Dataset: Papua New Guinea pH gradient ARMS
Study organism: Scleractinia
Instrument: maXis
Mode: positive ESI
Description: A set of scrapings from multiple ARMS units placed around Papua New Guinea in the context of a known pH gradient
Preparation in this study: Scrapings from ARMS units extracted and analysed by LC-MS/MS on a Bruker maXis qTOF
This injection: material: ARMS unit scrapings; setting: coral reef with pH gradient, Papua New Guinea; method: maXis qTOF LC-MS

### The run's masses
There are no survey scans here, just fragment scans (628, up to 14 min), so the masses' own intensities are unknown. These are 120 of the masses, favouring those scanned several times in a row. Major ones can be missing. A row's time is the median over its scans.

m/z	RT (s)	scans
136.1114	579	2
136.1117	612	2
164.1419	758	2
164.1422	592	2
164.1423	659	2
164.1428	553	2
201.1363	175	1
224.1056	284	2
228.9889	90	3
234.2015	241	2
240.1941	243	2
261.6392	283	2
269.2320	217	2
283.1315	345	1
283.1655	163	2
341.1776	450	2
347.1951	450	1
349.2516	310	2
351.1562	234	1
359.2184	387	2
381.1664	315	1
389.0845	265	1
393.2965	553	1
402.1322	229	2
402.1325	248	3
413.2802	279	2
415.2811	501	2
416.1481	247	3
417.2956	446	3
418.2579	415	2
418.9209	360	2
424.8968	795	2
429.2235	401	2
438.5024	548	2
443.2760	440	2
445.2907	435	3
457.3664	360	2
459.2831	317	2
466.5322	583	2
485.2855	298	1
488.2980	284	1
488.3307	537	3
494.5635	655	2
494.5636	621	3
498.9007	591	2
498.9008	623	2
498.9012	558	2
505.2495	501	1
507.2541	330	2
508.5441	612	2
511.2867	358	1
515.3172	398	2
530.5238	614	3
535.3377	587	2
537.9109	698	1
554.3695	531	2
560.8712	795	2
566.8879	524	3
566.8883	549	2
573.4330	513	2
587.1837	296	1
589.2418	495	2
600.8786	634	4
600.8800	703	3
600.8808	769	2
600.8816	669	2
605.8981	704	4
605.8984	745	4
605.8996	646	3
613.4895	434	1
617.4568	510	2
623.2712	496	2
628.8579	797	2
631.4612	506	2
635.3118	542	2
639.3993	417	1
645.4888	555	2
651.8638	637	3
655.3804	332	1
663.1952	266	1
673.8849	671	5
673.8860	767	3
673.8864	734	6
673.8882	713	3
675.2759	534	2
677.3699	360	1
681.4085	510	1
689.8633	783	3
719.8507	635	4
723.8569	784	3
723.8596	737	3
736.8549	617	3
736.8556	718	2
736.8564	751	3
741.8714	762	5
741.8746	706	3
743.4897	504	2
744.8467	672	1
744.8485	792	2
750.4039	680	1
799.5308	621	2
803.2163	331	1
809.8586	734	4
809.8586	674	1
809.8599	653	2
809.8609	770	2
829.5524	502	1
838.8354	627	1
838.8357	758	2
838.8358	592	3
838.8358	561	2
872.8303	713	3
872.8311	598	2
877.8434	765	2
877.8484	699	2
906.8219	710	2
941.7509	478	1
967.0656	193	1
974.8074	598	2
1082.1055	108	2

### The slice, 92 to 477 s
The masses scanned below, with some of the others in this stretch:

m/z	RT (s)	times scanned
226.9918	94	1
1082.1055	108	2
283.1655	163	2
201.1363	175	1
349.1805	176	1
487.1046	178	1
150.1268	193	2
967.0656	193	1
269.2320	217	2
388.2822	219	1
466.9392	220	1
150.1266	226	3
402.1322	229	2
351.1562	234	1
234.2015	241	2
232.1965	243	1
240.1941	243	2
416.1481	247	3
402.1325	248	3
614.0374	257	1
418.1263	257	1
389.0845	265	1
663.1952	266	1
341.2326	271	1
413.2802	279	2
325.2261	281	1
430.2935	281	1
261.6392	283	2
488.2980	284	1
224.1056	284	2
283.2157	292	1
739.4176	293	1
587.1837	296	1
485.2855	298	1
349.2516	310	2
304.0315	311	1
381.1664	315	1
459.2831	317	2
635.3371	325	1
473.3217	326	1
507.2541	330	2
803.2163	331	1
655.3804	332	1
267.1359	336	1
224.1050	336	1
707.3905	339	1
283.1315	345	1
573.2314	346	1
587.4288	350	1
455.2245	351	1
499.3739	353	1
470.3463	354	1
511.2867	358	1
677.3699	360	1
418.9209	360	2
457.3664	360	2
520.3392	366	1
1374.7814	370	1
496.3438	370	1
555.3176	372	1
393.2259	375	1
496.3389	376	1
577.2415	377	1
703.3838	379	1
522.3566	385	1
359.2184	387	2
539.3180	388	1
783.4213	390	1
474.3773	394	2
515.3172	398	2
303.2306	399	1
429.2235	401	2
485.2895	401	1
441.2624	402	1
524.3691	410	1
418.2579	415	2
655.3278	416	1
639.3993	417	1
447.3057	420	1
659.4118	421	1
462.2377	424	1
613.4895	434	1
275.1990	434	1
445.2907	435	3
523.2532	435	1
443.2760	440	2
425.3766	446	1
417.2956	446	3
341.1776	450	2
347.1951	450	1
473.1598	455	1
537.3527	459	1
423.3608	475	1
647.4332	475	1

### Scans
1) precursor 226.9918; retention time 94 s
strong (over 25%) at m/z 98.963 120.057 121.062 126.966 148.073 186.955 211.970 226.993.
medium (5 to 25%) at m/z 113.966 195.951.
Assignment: Tentative composition C7H8BrN4+.

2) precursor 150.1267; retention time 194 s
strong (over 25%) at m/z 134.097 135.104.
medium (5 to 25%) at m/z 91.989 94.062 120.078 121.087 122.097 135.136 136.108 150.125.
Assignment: Tentative composition C10H16N+. This scan alone may not settle the call.
Fragment ions:
  m/z 150.125 C10H16N+ (precursor)
  m/z 134.097 C9H12N+ (loss of CH4)
  m/z 122.097 C8H12N+ (loss of C2H4)

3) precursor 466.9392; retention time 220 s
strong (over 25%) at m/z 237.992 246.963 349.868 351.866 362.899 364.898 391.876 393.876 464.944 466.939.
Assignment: Likely inorganic or metal-containing ion.

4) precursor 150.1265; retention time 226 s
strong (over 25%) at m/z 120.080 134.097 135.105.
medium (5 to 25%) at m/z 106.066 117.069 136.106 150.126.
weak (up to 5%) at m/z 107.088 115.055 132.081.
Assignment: Tentative composition C10H16N+. This scan alone may not settle the call.
Fragment ions:
  m/z 150.126 C10H16N+ (precursor)
  m/z 134.097 C9H12N+ (loss of CH4)
  m/z 120.080 C8H10N+ (loss of C2H6)
  m/z 106.066 C7H8N+ (loss of C3H8)

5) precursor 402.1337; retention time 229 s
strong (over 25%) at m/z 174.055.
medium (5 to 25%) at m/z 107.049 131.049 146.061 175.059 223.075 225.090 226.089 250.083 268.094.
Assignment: [M+H]+ of C24H19NO5, probably Neolamellarin b, O=C(Cc1ccc(O)cc1)N1CC(c2ccc(O)cc2)=C(c2ccc(O)cc2)C1=O.
Chance of each structure for C24H19NO5 [M+H]+:
  Neolamellarin b, O=C(Cc1ccc(O)cc1)N1CC(c2ccc(O)cc2)=C(c2ccc(O)cc2)C1=O 0.71
  other 0.29
Fragment ions:
  m/z 268.094 C16H14NO3+ from *N1CC(c2ccc(O)cc2)=C(c2ccc(O)cc2)C1=O
  m/z 225.090 C15H13O2+
  m/z 223.075 C15H11O2+
  m/z 174.055 C10H8NO2+
  m/z 146.061 C9H8NO+
  m/z 131.049 C9H7O+
  m/z 107.049 C7H7O+ hydroxybenzyl

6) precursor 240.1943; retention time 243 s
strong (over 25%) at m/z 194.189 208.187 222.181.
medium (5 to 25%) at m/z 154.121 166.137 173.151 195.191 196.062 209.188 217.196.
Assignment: Tentative composition C14H26NO2+. This scan alone may not settle the call.

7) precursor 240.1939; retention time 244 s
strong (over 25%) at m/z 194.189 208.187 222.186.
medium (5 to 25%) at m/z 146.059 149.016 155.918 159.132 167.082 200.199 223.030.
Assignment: Tentative composition C14H26NO2+. This scan alone may not settle the call. Much of the strong signal is not assigned to this ion.

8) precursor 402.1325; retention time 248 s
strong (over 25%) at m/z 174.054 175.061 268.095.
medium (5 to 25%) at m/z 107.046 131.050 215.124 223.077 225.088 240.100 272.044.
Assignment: Tentative composition C24H20NO5+.
Chance of each structure for C24H19NO5 [M+H]+:
  Neolamellarin b, O=C(Cc1ccc(O)cc1)N1CC(c2ccc(O)cc2)=C(c2ccc(O)cc2)C1=O 0.45
  other 0.55
Fragment ions:
  m/z 268.095 C16H14NO3+
  m/z 240.100 C15H14NO2+
  m/z 225.088 C15H13O2+
  m/z 223.077 C15H11O2+
  m/z 175.061 C7H11O5+
  m/z 174.054 C10H8NO2+
  m/z 131.050 C9H7O+

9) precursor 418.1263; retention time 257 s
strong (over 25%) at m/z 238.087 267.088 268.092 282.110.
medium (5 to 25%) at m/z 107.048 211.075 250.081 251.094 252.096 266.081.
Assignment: Tentative composition C24H20NO6+. This scan alone may not settle the call.
Chance of each structure for C24H19NO6 [M+H]+:
  O=C(Cc1ccc(O)cc1)N1C(=O)C(c2ccc(O)cc2)=C(c2ccc(O)cc2)C1O 0.29
  other 0.71
Fragment ions:
  m/z 282.110 C17H16NO3+
  m/z 266.081 C16H12NO3+
  m/z 238.087 C15H12NO2+
  m/z 211.075 C14H11O2+
  m/z 107.048 C7H7O+

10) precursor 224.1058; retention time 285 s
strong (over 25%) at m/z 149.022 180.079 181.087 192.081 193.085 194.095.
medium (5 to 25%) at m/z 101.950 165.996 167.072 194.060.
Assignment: Tentative composition C15H14NO+. This scan alone may not settle the call. Much of the strong signal is not assigned to this ion.

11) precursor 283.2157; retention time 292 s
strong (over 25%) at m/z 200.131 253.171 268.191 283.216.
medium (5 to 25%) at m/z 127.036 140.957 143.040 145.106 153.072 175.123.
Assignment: Composition C19H27N2+; not identified further. This scan alone may not settle the call. Much of the strong signal is not assigned to this ion.

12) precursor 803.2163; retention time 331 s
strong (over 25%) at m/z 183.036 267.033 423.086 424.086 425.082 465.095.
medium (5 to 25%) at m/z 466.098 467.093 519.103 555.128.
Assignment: Tentatively CC(Cl)=CC(Cl)=CC=CC=CC=CC=CC(O)=C1C(=O)C(CC(N)=O)N(C2OCC(O)C(O)C2OC2OCC(OC3OC(C)C(O)C3O)C(O)C2O)C1=O or a related isomer (C35H44Cl2N2O15, [M+H]+).

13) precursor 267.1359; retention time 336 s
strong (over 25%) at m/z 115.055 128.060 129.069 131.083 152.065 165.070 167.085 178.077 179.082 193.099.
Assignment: Tentative composition C18H19O2+. This scan alone may not settle the call.
Fragment ions:
  m/z 193.099 C15H13+ (loss of C3H6O2)
  m/z 167.085 C13H11+
  m/z 165.070 C13H9+
  m/z 129.069 C10H9+
  m/z 115.055 C9H7+

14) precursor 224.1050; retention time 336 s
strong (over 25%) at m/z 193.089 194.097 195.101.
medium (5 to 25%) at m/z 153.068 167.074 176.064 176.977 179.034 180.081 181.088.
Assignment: Tentative composition C15H14NO+.
Fragment ions:
  m/z 194.097 C14H12N+ (loss of CH2O)
  m/z 180.081 C13H10N+ (loss of C2H4O)
  m/z 153.068 C12H9+ (loss of C3H5NO)

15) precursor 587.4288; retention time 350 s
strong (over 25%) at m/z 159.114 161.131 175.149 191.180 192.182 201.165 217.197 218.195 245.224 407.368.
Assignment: Tentative composition C36H59O6+.
Fragment ions:
  m/z 407.368 C30H47+
  m/z 245.224 C18H29+
  m/z 217.197 C16H25+
  m/z 201.165 C15H21+
  m/z 191.180 C14H23+
  m/z 175.149 C13H19+
  m/z 161.131 C12H17+

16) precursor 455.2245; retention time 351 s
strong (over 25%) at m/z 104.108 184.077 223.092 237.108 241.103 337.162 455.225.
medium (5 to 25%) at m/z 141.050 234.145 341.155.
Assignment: Ion C21H36NaO9+, likely [M+Na]+ of C21H36O9; structure open. This scan alone may not settle the call.
Fragment ions:
  m/z 455.225 C21H36NaO9+ (precursor)
  m/z 237.108 C11H18NaO4+
  m/z 223.092 C10H16NaO4+

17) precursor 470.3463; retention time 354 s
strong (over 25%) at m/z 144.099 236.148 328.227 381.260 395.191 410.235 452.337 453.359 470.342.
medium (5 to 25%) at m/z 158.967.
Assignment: Tentative composition C26H48NO6+.

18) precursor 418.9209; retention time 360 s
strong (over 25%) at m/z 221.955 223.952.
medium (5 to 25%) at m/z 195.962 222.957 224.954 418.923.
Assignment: Likely inorganic or metal-containing ion.

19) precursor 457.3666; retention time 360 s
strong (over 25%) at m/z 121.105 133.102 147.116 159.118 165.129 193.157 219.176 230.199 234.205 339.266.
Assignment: Tentative composition C30H49O3+.

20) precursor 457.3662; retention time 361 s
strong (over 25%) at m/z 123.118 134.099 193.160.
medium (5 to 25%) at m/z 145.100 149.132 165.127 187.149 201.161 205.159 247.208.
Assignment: Composition C30H49O3+; not identified further.
Fragment ions:
  m/z 205.159 C14H21O+
  m/z 201.161 C15H21+
  m/z 193.160 C13H21O+
  m/z 187.149 C14H19+
  m/z 165.127 C11H17O+
  m/z 149.132 C11H17+
  m/z 145.100 C11H13+
  m/z 123.118 C9H15+

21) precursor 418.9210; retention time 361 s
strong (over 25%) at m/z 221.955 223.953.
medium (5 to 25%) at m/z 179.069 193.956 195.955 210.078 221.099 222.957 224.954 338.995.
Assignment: Likely inorganic or metal-containing ion. This scan alone may not settle the call.

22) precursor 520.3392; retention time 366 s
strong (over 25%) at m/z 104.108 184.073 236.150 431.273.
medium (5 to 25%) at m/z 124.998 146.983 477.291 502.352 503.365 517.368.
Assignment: A weak lead: LPC 18:2, C26H50NO7P, [M+H]+.
Fragment ions:
  m/z 477.291 C24H46O7P+ (loss of C2H5N)
  m/z 431.273 C26H40O3P+
  m/z 184.073 C5H15NO4P+
  m/z 146.983 C4H4O4P+
  m/z 124.998 C2H6O4P+
  m/z 104.108 C5H14NO+

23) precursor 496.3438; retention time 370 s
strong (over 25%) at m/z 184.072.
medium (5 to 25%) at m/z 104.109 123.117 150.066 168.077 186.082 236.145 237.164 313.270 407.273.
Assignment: Tentative composition C24H51NO7P+.
Fragment ions:
  m/z 407.273 C24H40O3P+
  m/z 313.270 C19H37O3+
  m/z 237.164 C18H21+
  m/z 236.145 C17H18N+
  m/z 184.072 C5H15NO4P+
  m/z 168.077 C5H15NO3P+
  m/z 123.117 C9H15+

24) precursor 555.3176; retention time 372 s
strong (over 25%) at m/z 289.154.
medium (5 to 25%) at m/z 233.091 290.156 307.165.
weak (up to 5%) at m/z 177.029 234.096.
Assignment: Composition C24H54NaO8P2+; not identified further. Likely class: Organic phosphoric acids and derivatives.

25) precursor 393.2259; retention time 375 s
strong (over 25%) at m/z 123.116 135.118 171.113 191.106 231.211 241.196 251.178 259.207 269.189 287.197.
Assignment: Tentative composition C22H33O6+.
Fragment ions:
  m/z 287.197 C19H27O2+
  m/z 269.189 C19H25O+
  m/z 259.207 C18H27O+
  m/z 251.178 C19H23+
  m/z 241.196 C18H25+
  m/z 231.211 C17H27+
  m/z 191.106 C12H15O2+
  m/z 135.118 C10H15+
  m/z 123.116 C9H15+

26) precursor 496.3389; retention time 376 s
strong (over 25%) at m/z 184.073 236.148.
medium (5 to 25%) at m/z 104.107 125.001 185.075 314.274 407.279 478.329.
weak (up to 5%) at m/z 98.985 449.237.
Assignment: Composition C24H51NO7P+; not identified further. Likely class: Glycerophospholipids.
Fragment ions:
  m/z 478.329 C24H49NO6P+ (loss of H2O)
  m/z 125.001 C2H6O4P+
  m/z 104.107 C5H14NO+
  m/z 98.985 H4O4P+

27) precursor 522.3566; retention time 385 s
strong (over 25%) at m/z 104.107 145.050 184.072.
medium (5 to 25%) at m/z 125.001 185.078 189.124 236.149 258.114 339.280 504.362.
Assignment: Composition C26H53NO7P+; not identified further. Likely class: Glycerophospholipids.
Fragment ions:
  m/z 184.072 C5H15NO4P+
  m/z 145.050 C6H9O4+
  m/z 125.001 C2H6O4P+
  m/z 104.107 C5H14NO+

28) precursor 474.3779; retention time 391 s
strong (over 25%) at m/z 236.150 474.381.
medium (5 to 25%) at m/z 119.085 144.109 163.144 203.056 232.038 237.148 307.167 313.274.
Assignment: Tentative composition C26H52NO6+. This scan alone may not settle the call.
Fragment ions:
  m/z 474.381 C26H52NO6+ (precursor)
  m/z 313.274 C19H37O3+
  m/z 237.148 C14H21O3+
  m/z 236.150 C10H22NO5+
  m/z 203.056 C8H11O6+
  m/z 119.085 C9H11+

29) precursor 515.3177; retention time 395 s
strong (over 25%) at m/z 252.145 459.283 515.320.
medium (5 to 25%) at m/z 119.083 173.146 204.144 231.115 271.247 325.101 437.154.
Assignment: Tentative composition C25H48NaO9+. This ion alone may not settle the call. Much of the strong signal is not assigned to this ion.

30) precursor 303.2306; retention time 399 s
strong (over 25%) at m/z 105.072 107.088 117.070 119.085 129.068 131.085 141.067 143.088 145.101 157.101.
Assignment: Composition C20H31O2+; not identified further. Much of the strong signal is not assigned to this ion.

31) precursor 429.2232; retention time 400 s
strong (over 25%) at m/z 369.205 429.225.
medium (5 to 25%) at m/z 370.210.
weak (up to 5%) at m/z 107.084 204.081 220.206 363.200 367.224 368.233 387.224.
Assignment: Tentative composition C23H34NaO6+. This scan alone may not settle the call.
Fragment ions:
  m/z 429.225 C23H34NaO6+ (precursor)
  m/z 367.224 C22H32NaO3+ (loss of CH2O3)

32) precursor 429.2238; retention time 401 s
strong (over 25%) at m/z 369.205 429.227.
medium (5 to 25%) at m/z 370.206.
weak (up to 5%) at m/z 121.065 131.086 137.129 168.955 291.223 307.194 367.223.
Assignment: Tentative composition C23H34NaO6+.
Fragment ions:
  m/z 429.227 C23H34NaO6+ (precursor)
  m/z 367.223 C22H32NaO3+ (loss of CH2O3)
  m/z 131.086 C10H11+
  m/z 121.065 C8H9O+

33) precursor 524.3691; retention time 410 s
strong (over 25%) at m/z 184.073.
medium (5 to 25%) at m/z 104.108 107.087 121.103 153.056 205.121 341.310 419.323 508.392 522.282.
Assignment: Tentative composition C26H55NO7P+.
Fragment ions:
  m/z 205.121 C13H17O2+
  m/z 184.073 C5H15NO4P+
  m/z 153.056 C8H9O3+
  m/z 121.103 C9H13+
  m/z 104.108 C5H14NO+

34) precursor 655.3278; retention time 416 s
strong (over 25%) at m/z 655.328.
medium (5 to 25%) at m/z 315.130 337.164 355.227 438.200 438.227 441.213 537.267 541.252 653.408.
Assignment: Tentative composition C31H52NaO13+. This scan alone may not settle the call.
Chance of each structure for C31H52O13 [M+Na]+:
  COC(=O)C(OC(=O)C(OC(=O)C(OC(=O)C(OC(=O)C(OC(=O)C(O)C(C)C)C(C)C)C(C)C)C(C)C)C(C)C)C(C)C 0.27
  other 0.73
Fragment ions:
  m/z 655.328 C31H52NaO13+ (precursor)
  m/z 315.130 C11H23O10+

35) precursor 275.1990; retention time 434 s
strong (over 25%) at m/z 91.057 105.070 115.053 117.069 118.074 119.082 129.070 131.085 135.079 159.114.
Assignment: Tentative composition C18H27O2+. Much of the strong signal is not assigned to this ion.

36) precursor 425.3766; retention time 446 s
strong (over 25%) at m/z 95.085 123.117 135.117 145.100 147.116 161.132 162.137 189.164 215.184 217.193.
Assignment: Composition C30H49O+; not identified further.
Chance of each structure:
  Uvaol, CC1CCC2(CO)CCC3(C)C(=CCC4C5(C)CCC(O)C(C)(C)C5CCC43C)C2C1C as [M+H-H2O]+ 0.16
  Protopanaxadiol, CC(C)=CCCC(C)(O)C1CCC2(C)C1C(O)CC1C3(C)CCC(O)C(C)(C)C3CCC12C as [M+H-2H2O]+ 0.08
  Daturadiol, CC1(C)CCC2(C)CCC3(C)C(=CCC4C5(C)CCC(O)C(C)(C)C5C(O)CC43C)C2C1 as [M+H-H2O]+ 0.05
  Dipterocarpol, CC(C)=CCCC(C)(O)C1CCC2(C)C1CCC1C3(C)CCC(=O)C(C)(C)C3CCC12C as [M+H-H2O]+ 0.04
  16alpha-hydroxy-beta-amyrin, CC1(C)CCC2(C)C(O)CC3(C)C(=CCC4C5(C)CCC(O)C(C)(C)C5CCC43C)C2C1 as [M+H-H2O]+ 0.04
  other 0.63
Fragment ions:
  m/z 217.193 C16H25+
  m/z 189.164 C14H21+
  m/z 161.132 C12H17+
  m/z 147.116 C11H15+
  m/z 145.100 C11H13+
  m/z 135.117 C10H15+
  m/z 123.117 C9H15+
  m/z 95.085 C7H11+

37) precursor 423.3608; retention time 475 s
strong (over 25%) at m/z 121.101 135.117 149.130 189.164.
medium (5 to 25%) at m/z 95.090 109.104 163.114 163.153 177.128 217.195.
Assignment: Tentative composition C30H47O+.
Fragment ions:
  m/z 217.195 C16H25+
  m/z 189.164 C14H21+
  m/z 177.128 C12H17O+
  m/z 135.117 C10H15+
  m/z 121.101 C9H13+

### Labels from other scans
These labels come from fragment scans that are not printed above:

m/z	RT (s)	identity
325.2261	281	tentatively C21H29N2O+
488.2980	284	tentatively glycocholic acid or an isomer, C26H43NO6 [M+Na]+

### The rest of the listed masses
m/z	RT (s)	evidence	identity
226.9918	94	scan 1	tentatively C7H8BrN4+
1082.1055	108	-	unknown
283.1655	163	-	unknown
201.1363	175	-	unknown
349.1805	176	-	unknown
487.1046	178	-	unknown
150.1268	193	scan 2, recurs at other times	tentatively C10H16N+ (perhaps background, or a peak's tail)
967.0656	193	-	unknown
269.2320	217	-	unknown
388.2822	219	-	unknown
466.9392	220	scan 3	probably an inorganic or metal-containing ion
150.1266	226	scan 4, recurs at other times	tentatively C10H16N+ (perhaps background, or a peak's tail)
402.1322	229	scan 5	likely Neolamellarin b, C24H19NO5 [M+H]+
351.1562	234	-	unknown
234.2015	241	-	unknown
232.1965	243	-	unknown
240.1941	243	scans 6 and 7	tentatively C14H26NO2+
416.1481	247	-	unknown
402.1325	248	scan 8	tentatively C24H20NO5+
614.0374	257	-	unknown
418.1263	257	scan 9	tentatively C24H20NO6+
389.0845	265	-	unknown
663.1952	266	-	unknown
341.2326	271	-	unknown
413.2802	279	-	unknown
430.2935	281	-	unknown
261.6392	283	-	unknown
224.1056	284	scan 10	tentatively C15H14NO+ (the spectrum may be mixed)
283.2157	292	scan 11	probably C19H27N2+ (the spectrum may be mixed)
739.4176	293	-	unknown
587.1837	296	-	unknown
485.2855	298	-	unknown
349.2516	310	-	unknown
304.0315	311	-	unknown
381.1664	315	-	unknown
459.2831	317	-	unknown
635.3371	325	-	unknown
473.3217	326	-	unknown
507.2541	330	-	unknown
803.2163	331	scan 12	tentatively CC(Cl)=CC(Cl)=CC=CC=CC=CC=CC(O)=C1C(=O)C(CC(N)=O)N(C2OCC(O)C(O)C2OC2OCC(OC3OC(C)C(O)C3O)C(O)C2O)C1=O or an isomer, C35H44Cl2N2O15 [M+H]+
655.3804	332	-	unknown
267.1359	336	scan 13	tentatively C18H19O2+
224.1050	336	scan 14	tentatively C15H14NO+
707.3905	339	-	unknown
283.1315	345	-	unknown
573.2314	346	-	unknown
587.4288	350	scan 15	tentatively C36H59O6+
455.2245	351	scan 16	probably C21H36O9 [M+Na]+
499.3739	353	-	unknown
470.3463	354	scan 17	tentatively C26H48NO6+
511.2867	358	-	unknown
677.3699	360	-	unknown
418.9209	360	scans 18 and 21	probably an inorganic or metal-containing ion
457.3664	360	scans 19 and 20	tentatively C30H49O3+
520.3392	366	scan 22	tentatively LPC 18:2, C26H50NO7P [M+H]+
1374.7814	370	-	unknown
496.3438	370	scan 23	tentatively C24H51NO7P+
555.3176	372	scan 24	C24H54NaO8P2+
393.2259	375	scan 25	tentatively C22H33O6+
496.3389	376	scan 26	C24H51NO7P+
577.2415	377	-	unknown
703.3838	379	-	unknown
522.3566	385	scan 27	C26H53NO7P+
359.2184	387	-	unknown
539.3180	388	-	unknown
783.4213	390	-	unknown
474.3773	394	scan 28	tentatively C26H52NO6+
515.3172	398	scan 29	tentatively C25H48NaO9+ (the spectrum may be mixed)
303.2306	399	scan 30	probably C20H31O2+ (the spectrum may be mixed)
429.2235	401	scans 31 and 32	tentatively C23H34NaO6+
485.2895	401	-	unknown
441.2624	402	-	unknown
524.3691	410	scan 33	tentatively C26H55NO7P+
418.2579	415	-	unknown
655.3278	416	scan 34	tentatively C31H52NaO13+
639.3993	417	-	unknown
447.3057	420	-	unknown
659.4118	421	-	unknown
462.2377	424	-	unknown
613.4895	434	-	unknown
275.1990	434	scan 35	tentatively C18H27O2+ (the spectrum may be mixed)
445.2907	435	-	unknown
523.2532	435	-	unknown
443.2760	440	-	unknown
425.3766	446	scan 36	C30H49O+
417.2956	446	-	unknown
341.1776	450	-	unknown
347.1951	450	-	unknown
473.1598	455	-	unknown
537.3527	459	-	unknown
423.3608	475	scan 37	tentatively C30H47O+
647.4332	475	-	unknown